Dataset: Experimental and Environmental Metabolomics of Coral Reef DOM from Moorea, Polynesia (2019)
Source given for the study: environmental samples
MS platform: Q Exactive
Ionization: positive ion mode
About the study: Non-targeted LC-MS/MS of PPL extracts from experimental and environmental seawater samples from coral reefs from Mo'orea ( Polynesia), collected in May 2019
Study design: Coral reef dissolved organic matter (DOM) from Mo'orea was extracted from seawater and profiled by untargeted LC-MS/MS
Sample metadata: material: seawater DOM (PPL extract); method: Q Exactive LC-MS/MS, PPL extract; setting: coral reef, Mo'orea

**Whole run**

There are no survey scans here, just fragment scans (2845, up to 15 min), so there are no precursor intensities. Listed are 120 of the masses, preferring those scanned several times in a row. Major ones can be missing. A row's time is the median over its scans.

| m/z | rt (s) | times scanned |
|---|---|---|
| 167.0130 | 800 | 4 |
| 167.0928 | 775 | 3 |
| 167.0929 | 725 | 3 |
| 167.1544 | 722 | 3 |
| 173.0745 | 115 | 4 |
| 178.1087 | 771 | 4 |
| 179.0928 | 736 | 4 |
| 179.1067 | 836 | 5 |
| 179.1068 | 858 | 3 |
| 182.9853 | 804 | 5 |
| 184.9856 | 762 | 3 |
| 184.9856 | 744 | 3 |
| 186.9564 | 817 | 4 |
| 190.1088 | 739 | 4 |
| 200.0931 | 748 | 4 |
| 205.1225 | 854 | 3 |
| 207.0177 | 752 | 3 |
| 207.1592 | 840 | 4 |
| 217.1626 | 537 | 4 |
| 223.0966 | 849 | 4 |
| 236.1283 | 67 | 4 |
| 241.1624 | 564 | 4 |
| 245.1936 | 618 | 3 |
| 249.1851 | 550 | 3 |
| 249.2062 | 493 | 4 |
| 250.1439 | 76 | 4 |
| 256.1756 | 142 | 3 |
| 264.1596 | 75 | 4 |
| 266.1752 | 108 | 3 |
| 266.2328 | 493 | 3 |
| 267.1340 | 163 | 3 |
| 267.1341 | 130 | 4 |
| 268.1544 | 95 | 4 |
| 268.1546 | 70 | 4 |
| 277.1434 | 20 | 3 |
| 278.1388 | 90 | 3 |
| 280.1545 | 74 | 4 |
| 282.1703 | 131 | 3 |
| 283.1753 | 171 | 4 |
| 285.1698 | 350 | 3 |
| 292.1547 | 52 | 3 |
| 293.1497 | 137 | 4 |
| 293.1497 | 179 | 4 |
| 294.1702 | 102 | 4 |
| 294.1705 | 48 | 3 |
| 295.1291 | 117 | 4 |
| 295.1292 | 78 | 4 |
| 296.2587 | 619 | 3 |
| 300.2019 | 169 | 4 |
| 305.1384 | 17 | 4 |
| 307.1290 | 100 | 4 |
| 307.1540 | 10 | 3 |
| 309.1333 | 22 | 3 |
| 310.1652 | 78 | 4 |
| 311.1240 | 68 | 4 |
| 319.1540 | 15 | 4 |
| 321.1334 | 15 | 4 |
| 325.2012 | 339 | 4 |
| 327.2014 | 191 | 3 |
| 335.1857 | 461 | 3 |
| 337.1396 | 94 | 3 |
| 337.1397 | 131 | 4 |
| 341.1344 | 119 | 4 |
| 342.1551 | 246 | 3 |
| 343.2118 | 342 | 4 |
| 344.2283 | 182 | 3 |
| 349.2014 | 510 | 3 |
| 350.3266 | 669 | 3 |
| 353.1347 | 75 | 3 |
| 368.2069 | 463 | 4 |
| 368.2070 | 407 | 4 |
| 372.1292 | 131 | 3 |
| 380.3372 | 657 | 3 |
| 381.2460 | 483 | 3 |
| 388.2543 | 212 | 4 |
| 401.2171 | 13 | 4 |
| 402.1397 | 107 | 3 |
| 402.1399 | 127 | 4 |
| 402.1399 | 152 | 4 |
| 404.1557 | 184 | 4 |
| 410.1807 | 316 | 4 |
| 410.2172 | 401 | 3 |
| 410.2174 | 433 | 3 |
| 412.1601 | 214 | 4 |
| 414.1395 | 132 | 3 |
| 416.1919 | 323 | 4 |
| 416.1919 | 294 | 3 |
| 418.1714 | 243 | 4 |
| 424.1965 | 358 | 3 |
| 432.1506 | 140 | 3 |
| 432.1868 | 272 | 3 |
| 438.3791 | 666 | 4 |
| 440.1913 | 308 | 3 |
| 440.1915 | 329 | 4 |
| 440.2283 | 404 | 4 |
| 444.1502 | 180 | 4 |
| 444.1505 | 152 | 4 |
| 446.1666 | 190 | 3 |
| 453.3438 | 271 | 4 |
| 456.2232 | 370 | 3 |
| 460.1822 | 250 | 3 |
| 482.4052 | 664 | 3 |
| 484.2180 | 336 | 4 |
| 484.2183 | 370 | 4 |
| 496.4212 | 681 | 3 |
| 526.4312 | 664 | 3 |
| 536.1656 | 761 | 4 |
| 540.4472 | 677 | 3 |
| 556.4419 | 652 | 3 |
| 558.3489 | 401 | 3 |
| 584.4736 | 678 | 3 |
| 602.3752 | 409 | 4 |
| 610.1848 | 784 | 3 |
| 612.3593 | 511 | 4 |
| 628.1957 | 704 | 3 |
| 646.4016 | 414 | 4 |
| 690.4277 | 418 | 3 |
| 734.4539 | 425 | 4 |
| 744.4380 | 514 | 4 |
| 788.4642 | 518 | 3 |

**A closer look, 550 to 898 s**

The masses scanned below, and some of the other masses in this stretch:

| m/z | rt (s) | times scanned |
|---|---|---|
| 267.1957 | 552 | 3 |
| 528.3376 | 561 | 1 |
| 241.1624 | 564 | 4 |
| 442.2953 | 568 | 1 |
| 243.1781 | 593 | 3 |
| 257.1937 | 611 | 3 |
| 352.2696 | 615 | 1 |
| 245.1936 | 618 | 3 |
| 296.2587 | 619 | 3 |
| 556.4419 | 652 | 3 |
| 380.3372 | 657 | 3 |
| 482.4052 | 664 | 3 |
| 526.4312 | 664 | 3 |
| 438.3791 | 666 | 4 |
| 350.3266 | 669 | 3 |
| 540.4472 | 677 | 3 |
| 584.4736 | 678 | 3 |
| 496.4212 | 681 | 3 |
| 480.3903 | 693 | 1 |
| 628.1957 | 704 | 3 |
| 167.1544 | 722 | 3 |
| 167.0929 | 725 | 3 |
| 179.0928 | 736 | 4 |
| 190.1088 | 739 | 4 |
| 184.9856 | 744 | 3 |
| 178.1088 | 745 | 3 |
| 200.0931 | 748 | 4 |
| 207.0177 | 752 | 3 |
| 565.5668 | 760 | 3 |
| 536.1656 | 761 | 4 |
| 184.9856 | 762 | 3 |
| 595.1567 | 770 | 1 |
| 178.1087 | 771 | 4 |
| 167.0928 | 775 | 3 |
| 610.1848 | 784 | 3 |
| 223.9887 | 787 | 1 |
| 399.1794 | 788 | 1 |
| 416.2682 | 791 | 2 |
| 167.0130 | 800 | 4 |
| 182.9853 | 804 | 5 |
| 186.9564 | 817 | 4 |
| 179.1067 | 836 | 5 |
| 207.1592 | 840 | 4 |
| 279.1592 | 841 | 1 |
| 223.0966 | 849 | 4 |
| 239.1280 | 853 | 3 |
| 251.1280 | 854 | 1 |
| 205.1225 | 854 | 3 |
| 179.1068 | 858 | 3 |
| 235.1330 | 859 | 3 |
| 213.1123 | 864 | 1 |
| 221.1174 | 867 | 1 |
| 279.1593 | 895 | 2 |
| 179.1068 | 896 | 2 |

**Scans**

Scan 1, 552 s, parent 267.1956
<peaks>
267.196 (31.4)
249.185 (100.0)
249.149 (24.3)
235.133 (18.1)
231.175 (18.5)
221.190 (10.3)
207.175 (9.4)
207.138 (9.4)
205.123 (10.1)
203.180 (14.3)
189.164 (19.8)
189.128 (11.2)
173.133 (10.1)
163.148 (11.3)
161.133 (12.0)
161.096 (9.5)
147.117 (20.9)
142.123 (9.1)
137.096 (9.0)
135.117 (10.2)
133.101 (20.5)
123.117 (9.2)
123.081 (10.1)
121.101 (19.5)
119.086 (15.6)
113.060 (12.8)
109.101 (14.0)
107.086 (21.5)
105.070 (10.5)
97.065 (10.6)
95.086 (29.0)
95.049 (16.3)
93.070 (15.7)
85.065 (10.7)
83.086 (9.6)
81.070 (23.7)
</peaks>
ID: Level 3: related to the [M+H]+ ion of b-Caryophyllene oxide, C=C1CCC2OC2(C)CCC2C1CC2(C)C, with +CH2O2 (+46.0055 Da). Likely C16H26O3, observed as [M+H]+. Treat the relationship as a lead only.
Annotated peaks:
81.070 C6H9+ (loss of C10H18O3)
83.086 C6H11+ (loss of C10H16O3)
85.065 C5H9O+ (loss of C11H18O2)
93.070 C7H9+ (loss of C9H18O3)
95.086 C7H11+ (loss of C9H16O3)
97.065 C6H9O+ (loss of C10H18O2)
105.070 C8H9+ (loss of C8H18O3)
107.086 C8H11+ (loss of C8H16O3)
109.101 C8H13+ (loss of C8H14O3)
113.060 C6H9O2+ (loss of C10H18O)
119.086 C9H11+ (loss of C7H16O3)
121.101 C9H13+ (loss of C7H14O3)
123.081 C8H11O+ (loss of C8H16O2)
123.117 C9H15+ (loss of C7H12O3)
133.101 C10H13+ (loss of C6H14O3)
135.117 C10H15+ (loss of C6H12O3)
137.096 C9H13O+ (loss of C7H14O2)
147.117 C11H15+ (loss of C5H12O3)
161.133 C12H17+ (loss of C4H10O3)
163.148 C12H19+ (loss of C4H8O3)
203.180 C15H23+ (loss of CH2O2 + H2O)
205.123 C13H17O2+
207.138 C13H19O2+ (loss of C3H8O)
221.190 C15H25O+ (loss of CH2O2)
249.185 C16H25O2+ (loss of H2O)
267.196 C16H27O3+ precursor

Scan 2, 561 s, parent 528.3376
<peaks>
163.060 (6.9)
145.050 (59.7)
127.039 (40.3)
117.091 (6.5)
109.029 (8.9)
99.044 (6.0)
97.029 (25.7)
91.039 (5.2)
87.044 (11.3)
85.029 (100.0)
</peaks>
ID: Likely formula C24H46O11 ([M+NH4]+, ion C24H50NO11+). Confidence 0.98.
Ranked candidates for C24H46O11 [M+NH4]+:
CCCCCCCCCCCCOC1OC(COC2OC(CO)C(O)C(O)C2O)C(O)C(O)C1O (0.06)
CCCCCCCCCCCCOC1OC(CO)C(OC2OC(CO)C(O)C(O)C2O)C(O)C1O (0.04)
other (0.90)
Annotated peaks:
85.029 C4H5O2+
87.044 C4H7O2+
91.039 C3H7O3+
97.029 C5H5O2+
99.044 C5H7O2+
109.029 C6H5O2+
117.091 C6H13O2+
127.039 C6H7O3+
145.050 C6H9O4+
163.060 C6H11O5+

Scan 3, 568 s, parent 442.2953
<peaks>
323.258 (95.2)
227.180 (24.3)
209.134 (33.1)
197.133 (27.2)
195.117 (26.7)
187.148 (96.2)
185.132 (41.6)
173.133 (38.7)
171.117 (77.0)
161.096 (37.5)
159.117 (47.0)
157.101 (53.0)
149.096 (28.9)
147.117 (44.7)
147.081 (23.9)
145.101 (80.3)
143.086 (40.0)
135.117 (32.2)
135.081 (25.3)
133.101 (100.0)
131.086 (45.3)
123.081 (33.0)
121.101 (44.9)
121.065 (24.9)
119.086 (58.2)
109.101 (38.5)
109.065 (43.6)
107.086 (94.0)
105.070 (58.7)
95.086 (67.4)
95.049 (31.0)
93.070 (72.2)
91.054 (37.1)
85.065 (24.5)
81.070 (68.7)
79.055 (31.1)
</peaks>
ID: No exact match. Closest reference: FA 22:6 amide of glycine ([M+H]+ 386.2690), shifted by +56.0262 (+C3H4O). Ion C27H40NO4+, neutral C27H39NO4. The formula is firmer than the structure.
Annotated peaks:
79.055 C6H7+
81.070 C6H9+
91.054 C7H7+
93.070 C7H9+
95.049 C6H7O+
95.086 C7H11+
105.070 C8H9+
107.086 C8H11+
109.101 C8H13+
119.086 C9H11+
121.101 C9H13+
123.081 C8H11O+
131.086 C10H11+
133.101 C10H13+
135.081 C9H11O+
135.117 C10H15+
143.086 C11H11+
145.101 C11H13+
147.081 C10H11O+
147.117 C11H15+
149.096 C10H13O+
157.101 C12H13+
159.117 C12H15+
161.096 C11H13O+
171.117 C13H15+
173.133 C13H17+
185.132 C14H17+
187.148 C14H19+
195.117 C15H15+
197.133 C15H17+

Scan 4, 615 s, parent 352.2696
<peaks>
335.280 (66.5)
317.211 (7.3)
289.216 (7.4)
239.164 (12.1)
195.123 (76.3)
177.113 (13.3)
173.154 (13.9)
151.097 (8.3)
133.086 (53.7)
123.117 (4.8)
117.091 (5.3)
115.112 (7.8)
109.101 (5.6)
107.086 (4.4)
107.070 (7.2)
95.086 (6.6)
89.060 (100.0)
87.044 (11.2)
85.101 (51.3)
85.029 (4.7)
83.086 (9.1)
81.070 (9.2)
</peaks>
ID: Ion formula C17H38NO6+; adduct and structure open. This ion alone may not settle the call. Confidence 0.96.
Annotated peaks:
81.070 C6H9+
83.086 C6H11+
85.029 C4H5O2+
85.101 C6H13+
87.044 C4H7O2+
89.060 C4H9O2+
95.086 C7H11+
107.070 C4H11O3+
107.086 C8H11+
109.101 C8H13+
115.112 C7H15O+
117.091 C6H13O2+
123.117 C9H15+
133.086 C6H13O3+
151.097 C6H15O4+
173.154 C10H21O2+ (loss of C7H17NO4)
177.113 C8H17O4+ (loss of C9H21NO2)
195.123 C8H19O5+ (loss of C9H19NO)
239.164 C14H23O3+

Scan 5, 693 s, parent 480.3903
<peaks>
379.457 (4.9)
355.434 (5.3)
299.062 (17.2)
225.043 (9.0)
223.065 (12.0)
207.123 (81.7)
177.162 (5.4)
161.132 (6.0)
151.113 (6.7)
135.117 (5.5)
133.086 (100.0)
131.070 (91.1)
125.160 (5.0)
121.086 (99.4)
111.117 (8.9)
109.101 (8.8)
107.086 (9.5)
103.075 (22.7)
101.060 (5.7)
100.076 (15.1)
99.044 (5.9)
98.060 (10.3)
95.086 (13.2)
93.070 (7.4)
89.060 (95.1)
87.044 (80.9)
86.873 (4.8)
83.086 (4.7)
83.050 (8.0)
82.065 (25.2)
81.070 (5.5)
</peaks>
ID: Ion formula C25H54NO7+; adduct and structure open. Confidence 0.96.
Annotated peaks:
81.070 C6H9+
83.050 C5H7O+
83.086 C6H11+
87.044 C4H7O2+
93.070 C7H9+
95.086 C7H11+
99.044 C5H7O2+
101.060 C5H9O2+
103.075 C5H11O2+
107.086 C8H11+
109.101 C8H13+
111.117 C8H15+
121.086 C5H13O3+
131.070 C6H11O3+
135.117 C10H15+
161.132 C12H17+
207.123 C9H19O5+

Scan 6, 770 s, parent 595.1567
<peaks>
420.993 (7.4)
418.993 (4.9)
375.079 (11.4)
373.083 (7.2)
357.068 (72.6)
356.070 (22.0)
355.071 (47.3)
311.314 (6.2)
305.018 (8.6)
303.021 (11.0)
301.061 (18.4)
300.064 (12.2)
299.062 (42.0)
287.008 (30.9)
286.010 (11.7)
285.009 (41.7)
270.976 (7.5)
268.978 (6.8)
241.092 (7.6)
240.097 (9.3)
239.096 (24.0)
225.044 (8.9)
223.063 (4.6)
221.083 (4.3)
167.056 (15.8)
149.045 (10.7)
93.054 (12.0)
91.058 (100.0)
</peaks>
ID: Small ions: 149.045 C5H9O5+, 93.054 C3H9O3+.

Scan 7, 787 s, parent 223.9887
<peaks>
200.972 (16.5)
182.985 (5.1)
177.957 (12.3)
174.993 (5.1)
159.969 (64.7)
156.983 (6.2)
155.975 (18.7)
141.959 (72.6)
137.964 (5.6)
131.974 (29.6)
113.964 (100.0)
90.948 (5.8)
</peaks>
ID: Reads as inorganic or metal-containing ion. Confidence 0.80.

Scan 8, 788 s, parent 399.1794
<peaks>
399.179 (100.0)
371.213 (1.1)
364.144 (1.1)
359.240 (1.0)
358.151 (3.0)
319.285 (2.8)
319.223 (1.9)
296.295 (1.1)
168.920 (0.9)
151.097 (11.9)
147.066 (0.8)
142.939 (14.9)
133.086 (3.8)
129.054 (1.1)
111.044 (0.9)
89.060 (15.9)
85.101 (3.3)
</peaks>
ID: Mass differences fit SO3 to 319.223. Small ions: 151.097 C6H15O4+, 133.086 C6H13O3+, 129.054 C6H9O3+, 111.044 C6H7O2+, 89.060 C4H9O2+, 85.101 C6H13+.

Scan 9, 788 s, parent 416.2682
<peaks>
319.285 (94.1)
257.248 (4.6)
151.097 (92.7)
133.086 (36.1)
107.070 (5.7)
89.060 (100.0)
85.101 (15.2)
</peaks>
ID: Tentatively 2-[2-(2-dodecoxyethoxy)ethoxy]ethyl hydrogen sulfate, CCCCCCCCCCCCOCCOCCOCCOS(=O)(=O)O or a related isomer (C18H38O7S, [M+NH4]+). Confidence 0.52.
Ranked candidates for C18H38O7S [M+NH4]+:
2-[2-(2-dodecoxyethoxy)ethoxy]ethyl hydrogen sulfate, CCCCCCCCCCCCOCCOCCOCCOS(=O)(=O)O (0.41)
other (0.59)
Annotated peaks:
85.101 C6H13+
89.060 C4H9O2+
107.070 C4H11O3+
133.086 C6H13O3+
151.097 C6H15O4+
257.248 C16H33O2+
319.285 C18H39O4+ (loss of H3NO3S)

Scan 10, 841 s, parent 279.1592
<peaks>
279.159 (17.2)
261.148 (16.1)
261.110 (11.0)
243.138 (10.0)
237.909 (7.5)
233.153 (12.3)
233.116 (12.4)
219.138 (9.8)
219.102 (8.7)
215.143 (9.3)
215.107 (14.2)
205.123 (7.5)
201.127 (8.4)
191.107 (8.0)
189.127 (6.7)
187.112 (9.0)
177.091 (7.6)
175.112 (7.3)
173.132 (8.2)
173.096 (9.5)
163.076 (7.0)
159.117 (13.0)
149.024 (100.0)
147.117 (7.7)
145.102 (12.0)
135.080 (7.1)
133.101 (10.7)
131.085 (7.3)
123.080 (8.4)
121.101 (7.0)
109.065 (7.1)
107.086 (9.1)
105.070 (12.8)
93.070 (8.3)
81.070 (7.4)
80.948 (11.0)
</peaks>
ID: Ion formula C16H23O4+; adduct and structure open. Confidence 1.00.
Annotated peaks:
81.070 C6H9+ (loss of C10H14O4)
93.070 C7H9+ (loss of C9H14O4)
105.070 C8H9+ (loss of C8H14O4)
107.086 C8H11+ (loss of C8H12O4)
109.065 C7H9O+ (loss of C9H14O3)
121.101 C9H13+ (loss of C7H10O4)
123.080 C8H11O+ (loss of C8H12O3)
131.085 C10H11+ (loss of C6H12O4)
133.101 C10H13+ (loss of C6H10O4)
135.080 C9H11O+ (loss of C7H12O3)
145.102 C11H13+ (loss of C5H10O4)
147.117 C11H15+ (loss of C5H8O4)
149.024 C8H5O3+ (loss of C8H18O)
159.117 C12H15+ (loss of C4H8O4)
163.076 C10H11O2+ (loss of C6H12O2)
173.096 C12H13O+ (loss of C4H10O3)
173.132 C13H17+ (loss of C3H6O4)
175.112 C12H15O+ (loss of C4H8O3)
177.091 C11H13O2+ (loss of C5H10O2)
187.112 C13H15O+ (loss of C3H8O3)
189.127 C13H17O+ (loss of C3H6O3)
191.107 C12H15O2+ (loss of C4H8O2)
201.127 C14H17O+ (loss of C2H6O3)
205.123 C13H17O2+ (loss of C3H6O2)
215.107 C14H15O2+
215.143 C15H19O+ (loss of CH2O2 + H2O)
219.102 C13H15O3+ (loss of C3H8O)
219.138 C14H19O2+ (loss of C2H4O2)
233.153 C15H21O2+ (loss of CH2O2)
243.138 C16H19O2+ (loss of 2 H2O)
279.159 C16H23O4+ precursor

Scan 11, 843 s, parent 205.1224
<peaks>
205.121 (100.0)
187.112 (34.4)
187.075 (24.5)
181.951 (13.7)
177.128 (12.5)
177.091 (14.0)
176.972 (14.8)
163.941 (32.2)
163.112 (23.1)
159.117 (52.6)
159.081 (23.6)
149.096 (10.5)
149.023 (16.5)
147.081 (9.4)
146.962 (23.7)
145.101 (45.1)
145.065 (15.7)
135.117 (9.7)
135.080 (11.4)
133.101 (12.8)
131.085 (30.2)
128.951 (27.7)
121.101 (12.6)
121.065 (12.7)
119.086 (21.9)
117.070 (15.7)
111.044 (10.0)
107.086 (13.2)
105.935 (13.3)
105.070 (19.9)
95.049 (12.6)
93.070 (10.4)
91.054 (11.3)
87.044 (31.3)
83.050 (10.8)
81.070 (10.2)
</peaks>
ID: Ion formula C13H17O2+; adduct and structure open. Confidence 0.99.
Ranked candidates for C13H16O2 [M+H]+:
8a-prop-2-enyl-3,4,7,8-tetrahydro-2H-naphthalene-1,6-dione, C=CCC12CCC(=O)C=C1CCCC2=O (0.29)
5-acetyl-4a-methyl-3,4,7,8-tetrahydronaphthalen-2-one, CC(=O)C1=CCCC2=CC(=O)CCC21C (0.05)
4-(3-oxo-1-butynyl)-3,5,5-trimethylcyclohex-2-en-1-one, CC(=O)C#CC1C(C)=CC(=O)CC1(C)C (0.05)
other (0.61)
Annotated peaks:
81.070 C6H9+ (loss of C7H8O2)
83.050 C5H7O+ (loss of C8H10O)
87.044 C4H7O2+ (loss of C9H10)
91.054 C7H7+ (loss of C6H10O2)
93.070 C7H9+ (loss of C6H8O2)
95.049 C6H7O+ (loss of C7H10O)
105.070 C8H9+ (loss of C5H8O2)
107.086 C8H11+ (loss of C5H6O2)
111.044 C6H7O2+ (loss of C7H10)
117.070 C9H9+ (loss of C4H8O2)
119.086 C9H11+ (loss of C4H6O2)
121.065 C8H9O+ (loss of C5H8O)
121.101 C9H13+ (loss of C4H4O2)
131.085 C10H11+ (loss of C3H6O2)
133.101 C10H13+ (loss of C3H4O2)
135.080 C9H11O+ (loss of C4H6O)
135.117 C10H15+ (loss of C3H2O2)
145.065 C10H9O+ (loss of C3H8O)
145.101 C11H13+ (loss of C2H4O2)
147.081 C10H11O+ (loss of C3H6O)
149.096 C10H13O+ (loss of C3H4O)
159.081 C11H11O+ (loss of C2H6O)
159.117 C12H15+ (loss of CH2O2)
163.112 C11H15O+ (loss of C2H2O)
177.091 C11H13O2+ (loss of C2H4)
177.128 C12H17O+ (loss of CO)
187.112 C13H15O+ (loss of H2O)
205.121 C13H17O2+ precursor

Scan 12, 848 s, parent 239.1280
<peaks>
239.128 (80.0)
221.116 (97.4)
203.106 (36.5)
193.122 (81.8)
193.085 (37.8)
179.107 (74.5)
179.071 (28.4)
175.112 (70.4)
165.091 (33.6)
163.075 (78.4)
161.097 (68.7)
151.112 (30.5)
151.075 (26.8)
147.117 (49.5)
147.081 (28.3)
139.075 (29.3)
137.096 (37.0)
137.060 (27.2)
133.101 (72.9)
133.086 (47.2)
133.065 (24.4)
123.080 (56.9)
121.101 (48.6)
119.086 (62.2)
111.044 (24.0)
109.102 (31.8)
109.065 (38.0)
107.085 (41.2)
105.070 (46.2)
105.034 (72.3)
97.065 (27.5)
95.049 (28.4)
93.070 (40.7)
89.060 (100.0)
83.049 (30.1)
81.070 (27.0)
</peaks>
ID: Likely formula C13H18O4 ([M+H]+, ion C13H19O4+). Confidence 0.99.
Annotated peaks:
81.070 C6H9+ (loss of C7H10O4)
83.049 C5H7O+ (loss of C8H12O3)
89.060 C4H9O2+ (loss of C9H10O2)
93.070 C7H9+ (loss of C6H10O4)
95.049 C6H7O+ (loss of C7H12O3)
97.065 C6H9O+ (loss of C7H10O3)
105.034 C7H5O+ (loss of C6H14O3)
105.070 C8H9+ (loss of C5H10O4)
107.085 C8H11+ (loss of C5H8O4)
109.065 C7H9O+ (loss of C6H10O3)
109.102 C8H13+ (loss of C5H6O4)
111.044 C6H7O2+ (loss of C7H12O2)
119.086 C9H11+ (loss of C4H8O4)
121.101 C9H13+ (loss of C4H6O4)
123.080 C8H11O+ (loss of C5H8O3)
133.065 C9H9O+ (loss of C4H10O3)
133.086 C6H13O3+ (loss of C7H6O)
133.101 C10H13+ (loss of C3H6O4)
137.060 C8H9O2+ (loss of C5H10O2)
137.096 C9H13O+ (loss of C4H6O3)
139.075 C8H11O2+ (loss of C5H8O2)
147.081 C10H11O+ (loss of C3H8O3)
147.117 C11H15+ (loss of C2H4O4)
151.075 C9H11O2+ (loss of C4H8O2)
151.112 C10H15O+ (loss of C3H4O3)
161.097 C11H13O+ (loss of C2H6O3)
163.075 C10H11O2+ (loss of C3H8O2)
165.091 C10H13O2+ (loss of C3H6O2)
175.112 C12H15O+ (loss of CH2O2 + H2O)
179.071 C10H11O3+ (loss of C3H8O)
179.107 C11H15O2+ (loss of C2H4O2)
193.085 C11H13O3+ (loss of C2H6O)
193.122 C12H17O2+ (loss of CH2O2)
203.106 C13H15O2+ (loss of 2 H2O)
239.128 C13H19O4+ precursor

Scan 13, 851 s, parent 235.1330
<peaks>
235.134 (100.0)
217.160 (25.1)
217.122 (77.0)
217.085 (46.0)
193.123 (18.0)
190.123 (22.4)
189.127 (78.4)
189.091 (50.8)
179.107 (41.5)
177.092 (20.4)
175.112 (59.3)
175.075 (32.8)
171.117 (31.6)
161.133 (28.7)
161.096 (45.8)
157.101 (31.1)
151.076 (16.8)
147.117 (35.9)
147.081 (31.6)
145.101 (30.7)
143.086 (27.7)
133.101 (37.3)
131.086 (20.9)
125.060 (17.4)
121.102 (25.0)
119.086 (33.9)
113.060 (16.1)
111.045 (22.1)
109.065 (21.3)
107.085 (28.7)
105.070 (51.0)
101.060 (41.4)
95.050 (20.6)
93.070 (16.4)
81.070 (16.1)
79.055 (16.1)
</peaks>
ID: Ion formula C14H19O3+; adduct and structure open. Confidence 1.00.
Annotated peaks:
79.055 C6H7+ (loss of C8H12O3)
81.070 C6H9+ (loss of C8H10O3)
93.070 C7H9+ (loss of C7H10O3)
95.050 C6H7O+ (loss of C8H12O2)
101.060 C5H9O2+ (loss of C9H10O)
105.070 C8H9+ (loss of C6H10O3)
107.085 C8H11+ (loss of C6H8O3)
109.065 C7H9O+ (loss of C7H10O2)
111.045 C6H7O2+ (loss of C8H12O)
113.060 C6H9O2+ (loss of C8H10O)
119.086 C9H11+ (loss of C5H8O3)
121.102 C9H13+ (loss of C5H6O3)
125.060 C7H9O2+ (loss of C7H10O)
131.086 C10H11+ (loss of C4H8O3)
133.101 C10H13+ (loss of C4H6O3)
143.086 C11H11+ (loss of C3H8O3)
145.101 C11H13+ (loss of C3H6O3)
147.081 C10H11O+ (loss of C4H8O2)
147.117 C11H15+ (loss of C3H4O3)
151.076 C9H11O2+ (loss of C5H8O)
157.101 C12H13+ (loss of C2H6O3)
161.096 C11H13O+ (loss of C3H6O2)
161.133 C12H17+ (loss of C2H2O3)
171.117 C13H15+ (loss of CH2O2 + H2O)
175.075 C11H11O2+ (loss of C3H8O)
175.112 C12H15O+ (loss of C2H4O2)
177.092 C11H13O2+ (loss of C3H6O)
179.107 C11H15O2+ (loss of C3H4O)
189.091 C12H13O2+ (loss of C2H6O)
189.127 C13H17O+ (loss of CH2O2)
193.123 C12H17O2+ (loss of C2H2O)
217.122 C14H17O2+ (loss of H2O)
235.134 C14H19O3+ precursor

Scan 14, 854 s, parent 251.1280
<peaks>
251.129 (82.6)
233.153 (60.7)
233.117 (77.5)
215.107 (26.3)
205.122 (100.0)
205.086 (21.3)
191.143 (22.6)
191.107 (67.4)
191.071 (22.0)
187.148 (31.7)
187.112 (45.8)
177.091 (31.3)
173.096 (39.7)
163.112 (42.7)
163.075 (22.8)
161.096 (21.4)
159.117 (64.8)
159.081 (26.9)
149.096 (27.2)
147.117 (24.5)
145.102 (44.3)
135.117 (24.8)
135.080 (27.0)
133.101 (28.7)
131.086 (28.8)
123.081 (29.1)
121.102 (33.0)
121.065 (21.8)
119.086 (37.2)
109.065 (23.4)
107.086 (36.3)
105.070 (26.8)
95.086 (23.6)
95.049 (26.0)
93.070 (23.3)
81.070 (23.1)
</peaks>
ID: Likely formula C14H18O4 ([M+H]+, ion C14H19O4+). Confidence 0.90.
Annotated peaks:
81.070 C6H9+ (loss of C8H10O4)
93.070 C7H9+ (loss of C7H10O4)
95.049 C6H7O+ (loss of C8H12O3)
95.086 C7H11+ (loss of C7H8O4)
105.070 C8H9+ (loss of C6H10O4)
107.086 C8H11+ (loss of C6H8O4)
109.065 C7H9O+ (loss of C7H10O3)
119.086 C9H11+ (loss of C5H8O4)
121.065 C8H9O+ (loss of C6H10O3)
121.102 C9H13+ (loss of C5H6O4)
123.081 C8H11O+ (loss of C6H8O3)
131.086 C10H11+ (loss of C4H8O4)
133.101 C10H13+ (loss of C4H6O4)
135.080 C9H11O+ (loss of C5H8O3)
135.117 C10H15+ (loss of C4H4O4)
145.102 C11H13+ (loss of C3H6O4)
147.117 C11H15+ (loss of C3H4O4)
149.096 C10H13O+ (loss of C4H6O3)
159.081 C11H11O+ (loss of C3H8O3)
159.117 C12H15+ (loss of C2H4O4)
161.096 C11H13O+ (loss of C3H6O3)
163.075 C10H11O2+ (loss of C4H8O2)
163.112 C11H15O+ (loss of C3H4O3)
173.096 C12H13O+ (loss of C2H6O3)
177.091 C11H13O2+ (loss of C3H6O2)
187.112 C13H15O+ (loss of CH2O2 + H2O)
191.071 C11H11O3+ (loss of C3H8O)
191.107 C12H15O2+ (loss of C2H4O2)
205.086 C12H13O3+ (loss of C2H6O)
205.122 C13H17O2+ (loss of CH2O2)
215.107 C14H15O2+ (loss of 2 H2O)
233.117 C14H17O3+ (loss of H2O)
251.129 C14H19O4+ precursor

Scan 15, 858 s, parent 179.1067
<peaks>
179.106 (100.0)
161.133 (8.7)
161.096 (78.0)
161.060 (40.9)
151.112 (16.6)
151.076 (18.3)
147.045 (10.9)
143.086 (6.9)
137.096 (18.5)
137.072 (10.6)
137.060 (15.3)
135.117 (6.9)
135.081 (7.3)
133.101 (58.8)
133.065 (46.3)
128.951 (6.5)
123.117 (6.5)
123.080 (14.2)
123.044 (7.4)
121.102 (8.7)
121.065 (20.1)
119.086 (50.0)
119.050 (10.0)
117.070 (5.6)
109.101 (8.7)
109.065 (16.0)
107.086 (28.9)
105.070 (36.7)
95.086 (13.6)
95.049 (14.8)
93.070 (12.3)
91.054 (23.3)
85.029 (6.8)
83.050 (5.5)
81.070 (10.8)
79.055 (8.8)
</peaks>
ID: Ion formula C11H15O2+; adduct and structure open. Confidence 1.00.
Annotated peaks:
79.055 C6H7+ (loss of C5H8O2)
81.070 C6H9+ (loss of C5H6O2)
83.050 C5H7O+ (loss of C6H8O)
85.029 C4H5O2+ (loss of C7H10)
91.054 C7H7+ (loss of C4H8O2)
93.070 C7H9+ (loss of C4H6O2)
95.049 C6H7O+ (loss of C5H8O)
95.086 C7H11+ (loss of C4H4O2)
105.070 C8H9+ (loss of C3H6O2)
107.086 C8H11+ (loss of C3H4O2)
109.065 C7H9O+ (loss of C4H6O)
109.101 C8H13+ (loss of C3H2O2)
117.070 C9H9+ (loss of C2H6O2)
119.050 C8H7O+ (loss of C3H8O)
119.086 C9H11+ (loss of C2H4O2)
121.065 C8H9O+ (loss of C3H6O)
121.102 C9H13+ (loss of C2H2O2)
123.044 C7H7O2+ (loss of C4H8)
123.080 C8H11O+ (loss of C3H4O)
123.117 C9H15+ (loss of C2O2)
133.065 C9H9O+ (loss of C2H6O)
133.101 C10H13+ (loss of CH2O2)
135.081 C9H11O+ (loss of C2H4O)
135.117 C10H15+ (loss of CO2)
137.060 C8H9O2+ (loss of C3H6)
137.096 C9H13O+ (loss of C2H2O)
143.086 C11H11+ (loss of 2 H2O)
151.076 C9H11O2+ (loss of C2H4)
151.112 C10H15O+ (loss of CO)
161.096 C11H13O+ (loss of H2O)
179.106 C11H15O2+ precursor

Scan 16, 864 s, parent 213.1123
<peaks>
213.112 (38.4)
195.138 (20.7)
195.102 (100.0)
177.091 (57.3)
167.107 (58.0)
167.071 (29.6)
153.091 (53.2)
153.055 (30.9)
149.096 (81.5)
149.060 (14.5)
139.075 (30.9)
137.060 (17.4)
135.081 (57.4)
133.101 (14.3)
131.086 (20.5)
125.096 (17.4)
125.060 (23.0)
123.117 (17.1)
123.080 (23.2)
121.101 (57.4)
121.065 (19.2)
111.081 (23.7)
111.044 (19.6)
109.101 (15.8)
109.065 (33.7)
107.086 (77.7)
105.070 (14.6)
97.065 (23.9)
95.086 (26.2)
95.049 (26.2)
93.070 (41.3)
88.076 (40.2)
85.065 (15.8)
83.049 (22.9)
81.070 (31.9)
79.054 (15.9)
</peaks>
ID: Ion formula C11H17O4+; adduct and structure open. Confidence 1.00.
Annotated peaks:
79.054 C6H7+ (loss of C5H10O4)
81.070 C6H9+ (loss of C5H8O4)
83.049 C5H7O+ (loss of C6H10O3)
85.065 C5H9O+ (loss of C6H8O3)
93.070 C7H9+ (loss of C4H8O4)
95.049 C6H7O+ (loss of C5H10O3)
95.086 C7H11+ (loss of C4H6O4)
97.065 C6H9O+ (loss of C5H8O3)
105.070 C8H9+ (loss of C3H8O4)
107.086 C8H11+ (loss of C3H6O4)
109.065 C7H9O+ (loss of C4H8O3)
109.101 C8H13+ (loss of C3H4O4)
111.044 C6H7O2+ (loss of C5H10O2)
111.081 C7H11O+ (loss of C4H6O3)
121.065 C8H9O+ (loss of C3H8O3)
121.101 C9H13+ (loss of C2H4O4)
123.080 C8H11O+ (loss of C3H6O3)
123.117 C9H15+ (loss of C2H2O4)
125.060 C7H9O2+ (loss of C4H8O2)
125.096 C8H13O+ (loss of C3H4O3)
131.086 C10H11+
133.101 C10H13+ (loss of CH4O4)
135.081 C9H11O+ (loss of C2H6O3)
137.060 C8H9O2+ (loss of C3H8O2)
139.075 C8H11O2+ (loss of C3H6O2)
149.060 C9H9O2+
149.096 C10H13O+ (loss of CH2O2 + H2O)
153.055 C8H9O3+ (loss of C3H8O)
153.091 C9H13O2+ (loss of C2H4O2)
167.071 C9H11O3+ (loss of C2H6O)
167.107 C10H15O2+ (loss of CH2O2)
177.091 C11H13O2+ (loss of 2 H2O)
195.102 C11H15O3+ (loss of H2O)
213.112 C11H17O4+ precursor

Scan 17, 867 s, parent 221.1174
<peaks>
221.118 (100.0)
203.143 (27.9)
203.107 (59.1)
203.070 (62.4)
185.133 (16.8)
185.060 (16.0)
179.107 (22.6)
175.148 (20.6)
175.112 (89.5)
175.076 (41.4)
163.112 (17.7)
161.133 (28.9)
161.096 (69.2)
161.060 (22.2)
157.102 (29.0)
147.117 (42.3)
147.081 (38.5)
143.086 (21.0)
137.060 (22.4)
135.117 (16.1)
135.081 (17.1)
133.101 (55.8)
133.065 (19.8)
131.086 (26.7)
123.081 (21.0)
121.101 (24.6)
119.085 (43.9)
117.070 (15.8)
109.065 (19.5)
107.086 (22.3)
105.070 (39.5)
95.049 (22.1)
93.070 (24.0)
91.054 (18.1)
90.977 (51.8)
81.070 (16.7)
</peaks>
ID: Ion formula C13H17O3+; adduct and structure open. Confidence 1.00.
Annotated peaks:
81.070 C6H9+ (loss of C7H8O3)
91.054 C7H7+ (loss of C6H10O3)
93.070 C7H9+ (loss of C6H8O3)
95.049 C6H7O+ (loss of C7H10O2)
105.070 C8H9+ (loss of C5H8O3)
107.086 C8H11+ (loss of C5H6O3)
109.065 C7H9O+ (loss of C6H8O2)
117.070 C9H9+ (loss of C4H8O3)
119.085 C9H11+ (loss of C4H6O3)
121.101 C9H13+ (loss of C4H4O3)
123.081 C8H11O+ (loss of C5H6O2)
131.086 C10H11+ (loss of C3H6O3)
133.065 C9H9O+ (loss of C4H8O2)
133.101 C10H13+ (loss of C3H4O3)
135.081 C9H11O+ (loss of C4H6O2)
135.117 C10H15+ (loss of C3H2O3)
137.060 C8H9O2+ (loss of C5H8O)
143.086 C11H11+ (loss of C2H6O3)
147.081 C10H11O+ (loss of C3H6O2)
147.117 C11H15+ (loss of C2H2O3)
157.102 C12H13+ (loss of CH2O2 + H2O)
161.060 C10H9O2+ (loss of C3H8O)
161.096 C11H13O+ (loss of C2H4O2)
163.112 C11H15O+ (loss of C2H2O2)
175.076 C11H11O2+ (loss of C2H6O)
175.112 C12H15O+ (loss of CH2O2)
179.107 C11H15O2+ (loss of C2H2O)
203.107 C13H15O2+ (loss of H2O)
221.118 C13H17O3+ precursor

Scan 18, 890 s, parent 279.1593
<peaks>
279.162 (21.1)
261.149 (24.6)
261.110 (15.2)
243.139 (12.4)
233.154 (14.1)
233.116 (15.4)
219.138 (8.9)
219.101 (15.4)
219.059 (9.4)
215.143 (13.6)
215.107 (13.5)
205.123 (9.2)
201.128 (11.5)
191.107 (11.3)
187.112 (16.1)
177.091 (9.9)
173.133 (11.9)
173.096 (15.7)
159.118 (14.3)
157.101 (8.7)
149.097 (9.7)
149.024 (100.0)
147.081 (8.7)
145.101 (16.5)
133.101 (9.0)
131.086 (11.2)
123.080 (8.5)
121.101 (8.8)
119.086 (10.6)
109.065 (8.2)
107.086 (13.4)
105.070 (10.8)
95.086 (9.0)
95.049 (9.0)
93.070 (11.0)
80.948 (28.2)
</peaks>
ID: Ion formula C16H23O4+; adduct and structure open. Confidence 1.00.
Annotated peaks:
93.070 C7H9+ (loss of C9H14O4)
95.049 C6H7O+ (loss of C10H16O3)
95.086 C7H11+ (loss of C9H12O4)
105.070 C8H9+ (loss of C8H14O4)
107.086 C8H11+ (loss of C8H12O4)
109.065 C7H9O+ (loss of C9H14O3)
119.086 C9H11+ (loss of C7H12O4)
121.101 C9H13+ (loss of C7H10O4)
123.080 C8H11O+ (loss of C8H12O3)
131.086 C10H11+ (loss of C6H12O4)
133.101 C10H13+ (loss of C6H10O4)
145.101 C11H13+ (loss of C5H10O4)
147.081 C10H11O+ (loss of C6H12O3)
149.024 C8H5O3+ (loss of C8H18O)
149.097 C10H13O+ (loss of C6H10O3)
157.101 C12H13+ (loss of C4H10O4)
159.118 C12H15+ (loss of C4H8O4)
173.096 C12H13O+ (loss of C4H10O3)
173.133 C13H17+ (loss of C3H6O4)
177.091 C11H13O2+ (loss of C5H10O2)
187.112 C13H15O+ (loss of C3H8O3)
191.107 C12H15O2+ (loss of C4H8O2)
201.128 C14H17O+ (loss of C2H6O3)
205.123 C13H17O2+ (loss of C3H6O2)
215.107 C14H15O2+
215.143 C15H19O+ (loss of CH2O2 + H2O)
219.101 C13H15O3+ (loss of C3H8O)
219.138 C14H19O2+ (loss of C2H4O2)
233.154 C15H21O2+ (loss of CH2O2)
243.139 C16H19O2+ (loss of 2 H2O)
261.149 C16H21O3+ (loss of H2O)
279.162 C16H23O4+ precursor

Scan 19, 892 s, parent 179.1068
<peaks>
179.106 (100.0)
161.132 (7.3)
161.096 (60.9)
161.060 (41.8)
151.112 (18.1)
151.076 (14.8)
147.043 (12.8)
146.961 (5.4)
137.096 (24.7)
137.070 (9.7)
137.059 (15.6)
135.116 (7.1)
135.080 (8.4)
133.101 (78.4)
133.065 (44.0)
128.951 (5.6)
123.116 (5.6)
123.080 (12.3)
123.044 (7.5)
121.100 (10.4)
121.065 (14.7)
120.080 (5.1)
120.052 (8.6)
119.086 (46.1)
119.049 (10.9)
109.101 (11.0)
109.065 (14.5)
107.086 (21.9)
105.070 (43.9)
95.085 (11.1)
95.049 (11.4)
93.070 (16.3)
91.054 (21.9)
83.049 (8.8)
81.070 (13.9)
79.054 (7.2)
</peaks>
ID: Ion formula C11H15O2+; adduct and structure open. Confidence 1.00.
Annotated peaks:
79.054 C6H7+ (loss of C5H8O2)
81.070 C6H9+ (loss of C5H6O2)
83.049 C5H7O+ (loss of C6H8O)
91.054 C7H7+ (loss of C4H8O2)
93.070 C7H9+ (loss of C4H6O2)
95.049 C6H7O+ (loss of C5H8O)
95.085 C7H11+ (loss of C4H4O2)
105.070 C8H9+ (loss of C3H6O2)
107.086 C8H11+ (loss of C3H4O2)
109.065 C7H9O+ (loss of C4H6O)
109.101 C8H13+ (loss of C3H2O2)
119.049 C8H7O+ (loss of C3H8O)
119.086 C9H11+ (loss of C2H4O2)
121.065 C8H9O+ (loss of C3H6O)
121.100 C9H13+ (loss of C2H2O2)
123.044 C7H7O2+ (loss of C4H8)
123.080 C8H11O+ (loss of C3H4O)
123.116 C9H15+ (loss of C2O2)
133.065 C9H9O+ (loss of C2H6O)
133.101 C10H13+ (loss of CH2O2)
135.080 C9H11O+ (loss of C2H4O)
137.059 C8H9O2+ (loss of C3H6)
137.096 C9H13O+ (loss of C2H2O)
151.076 C9H11O2+ (loss of C2H4)
151.112 C10H15O+ (loss of CO)
161.096 C11H13O+ (loss of H2O)
179.106 C11H15O2+ precursor

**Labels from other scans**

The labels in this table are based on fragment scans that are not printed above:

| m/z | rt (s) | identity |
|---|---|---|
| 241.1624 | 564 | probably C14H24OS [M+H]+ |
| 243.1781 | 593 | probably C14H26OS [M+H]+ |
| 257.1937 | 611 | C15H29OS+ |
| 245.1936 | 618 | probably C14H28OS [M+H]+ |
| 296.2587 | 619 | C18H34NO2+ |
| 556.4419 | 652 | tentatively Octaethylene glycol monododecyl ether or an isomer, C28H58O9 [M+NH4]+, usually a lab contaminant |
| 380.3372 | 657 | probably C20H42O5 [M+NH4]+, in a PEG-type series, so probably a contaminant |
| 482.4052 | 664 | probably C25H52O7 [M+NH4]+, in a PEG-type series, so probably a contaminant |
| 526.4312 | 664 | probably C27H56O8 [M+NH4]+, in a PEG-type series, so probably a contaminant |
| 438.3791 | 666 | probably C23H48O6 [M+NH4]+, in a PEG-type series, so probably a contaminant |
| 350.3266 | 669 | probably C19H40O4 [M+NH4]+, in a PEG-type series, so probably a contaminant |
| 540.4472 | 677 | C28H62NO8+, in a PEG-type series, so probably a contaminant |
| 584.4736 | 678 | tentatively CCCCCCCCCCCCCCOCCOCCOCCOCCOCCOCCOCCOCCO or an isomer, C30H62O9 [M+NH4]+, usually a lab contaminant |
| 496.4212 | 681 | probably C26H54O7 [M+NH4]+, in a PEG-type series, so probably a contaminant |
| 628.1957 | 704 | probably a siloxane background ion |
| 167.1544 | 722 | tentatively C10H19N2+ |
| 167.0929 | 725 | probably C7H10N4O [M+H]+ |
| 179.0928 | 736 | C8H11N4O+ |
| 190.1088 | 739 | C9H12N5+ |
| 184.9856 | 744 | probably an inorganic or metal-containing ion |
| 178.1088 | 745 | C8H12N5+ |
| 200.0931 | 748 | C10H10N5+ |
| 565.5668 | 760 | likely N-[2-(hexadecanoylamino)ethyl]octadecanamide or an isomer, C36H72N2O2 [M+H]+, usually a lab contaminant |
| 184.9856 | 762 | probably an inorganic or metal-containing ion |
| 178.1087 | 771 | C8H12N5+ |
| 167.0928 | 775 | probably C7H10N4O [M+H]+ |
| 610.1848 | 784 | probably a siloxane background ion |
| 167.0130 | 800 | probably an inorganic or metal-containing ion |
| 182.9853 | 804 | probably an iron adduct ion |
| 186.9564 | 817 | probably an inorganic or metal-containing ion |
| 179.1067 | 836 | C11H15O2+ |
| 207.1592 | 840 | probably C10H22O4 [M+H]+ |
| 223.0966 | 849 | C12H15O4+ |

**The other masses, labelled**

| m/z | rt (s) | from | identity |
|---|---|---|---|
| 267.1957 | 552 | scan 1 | probably C16H26O3 [M+H]+ |
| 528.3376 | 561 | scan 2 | probably C24H46O11 [M+NH4]+ |
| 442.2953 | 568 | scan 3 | probably C27H39NO4 [M+H]+ |
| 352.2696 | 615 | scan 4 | probably C17H38NO6+ |
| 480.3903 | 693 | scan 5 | C25H54NO7+ |
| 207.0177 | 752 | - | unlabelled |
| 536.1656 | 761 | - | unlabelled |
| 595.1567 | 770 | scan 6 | unlabelled |
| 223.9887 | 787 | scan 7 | probably an inorganic or metal-containing ion |
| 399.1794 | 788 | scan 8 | unlabelled |
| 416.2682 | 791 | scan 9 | tentatively 2-[2-(2-dodecoxyethoxy)ethoxy]ethyl hydrogen sulfate or an isomer, C18H38O7S [M+NH4]+, usually a lab contaminant |
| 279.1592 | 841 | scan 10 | C16H23O4+ |
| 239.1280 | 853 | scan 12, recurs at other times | probably C13H18O4 [M+H]+ (perhaps background, or a peak's tail) |
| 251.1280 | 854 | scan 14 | probably C14H18O4 [M+H]+ |
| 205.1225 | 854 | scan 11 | C13H17O2+ |
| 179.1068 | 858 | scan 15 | C11H15O2+ |
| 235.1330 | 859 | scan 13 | C14H19O3+ |
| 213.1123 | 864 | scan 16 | C11H17O4+ |
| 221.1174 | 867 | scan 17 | C13H17O3+ |
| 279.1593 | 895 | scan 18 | C16H23O4+ |
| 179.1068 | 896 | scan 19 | C11H15O2+ |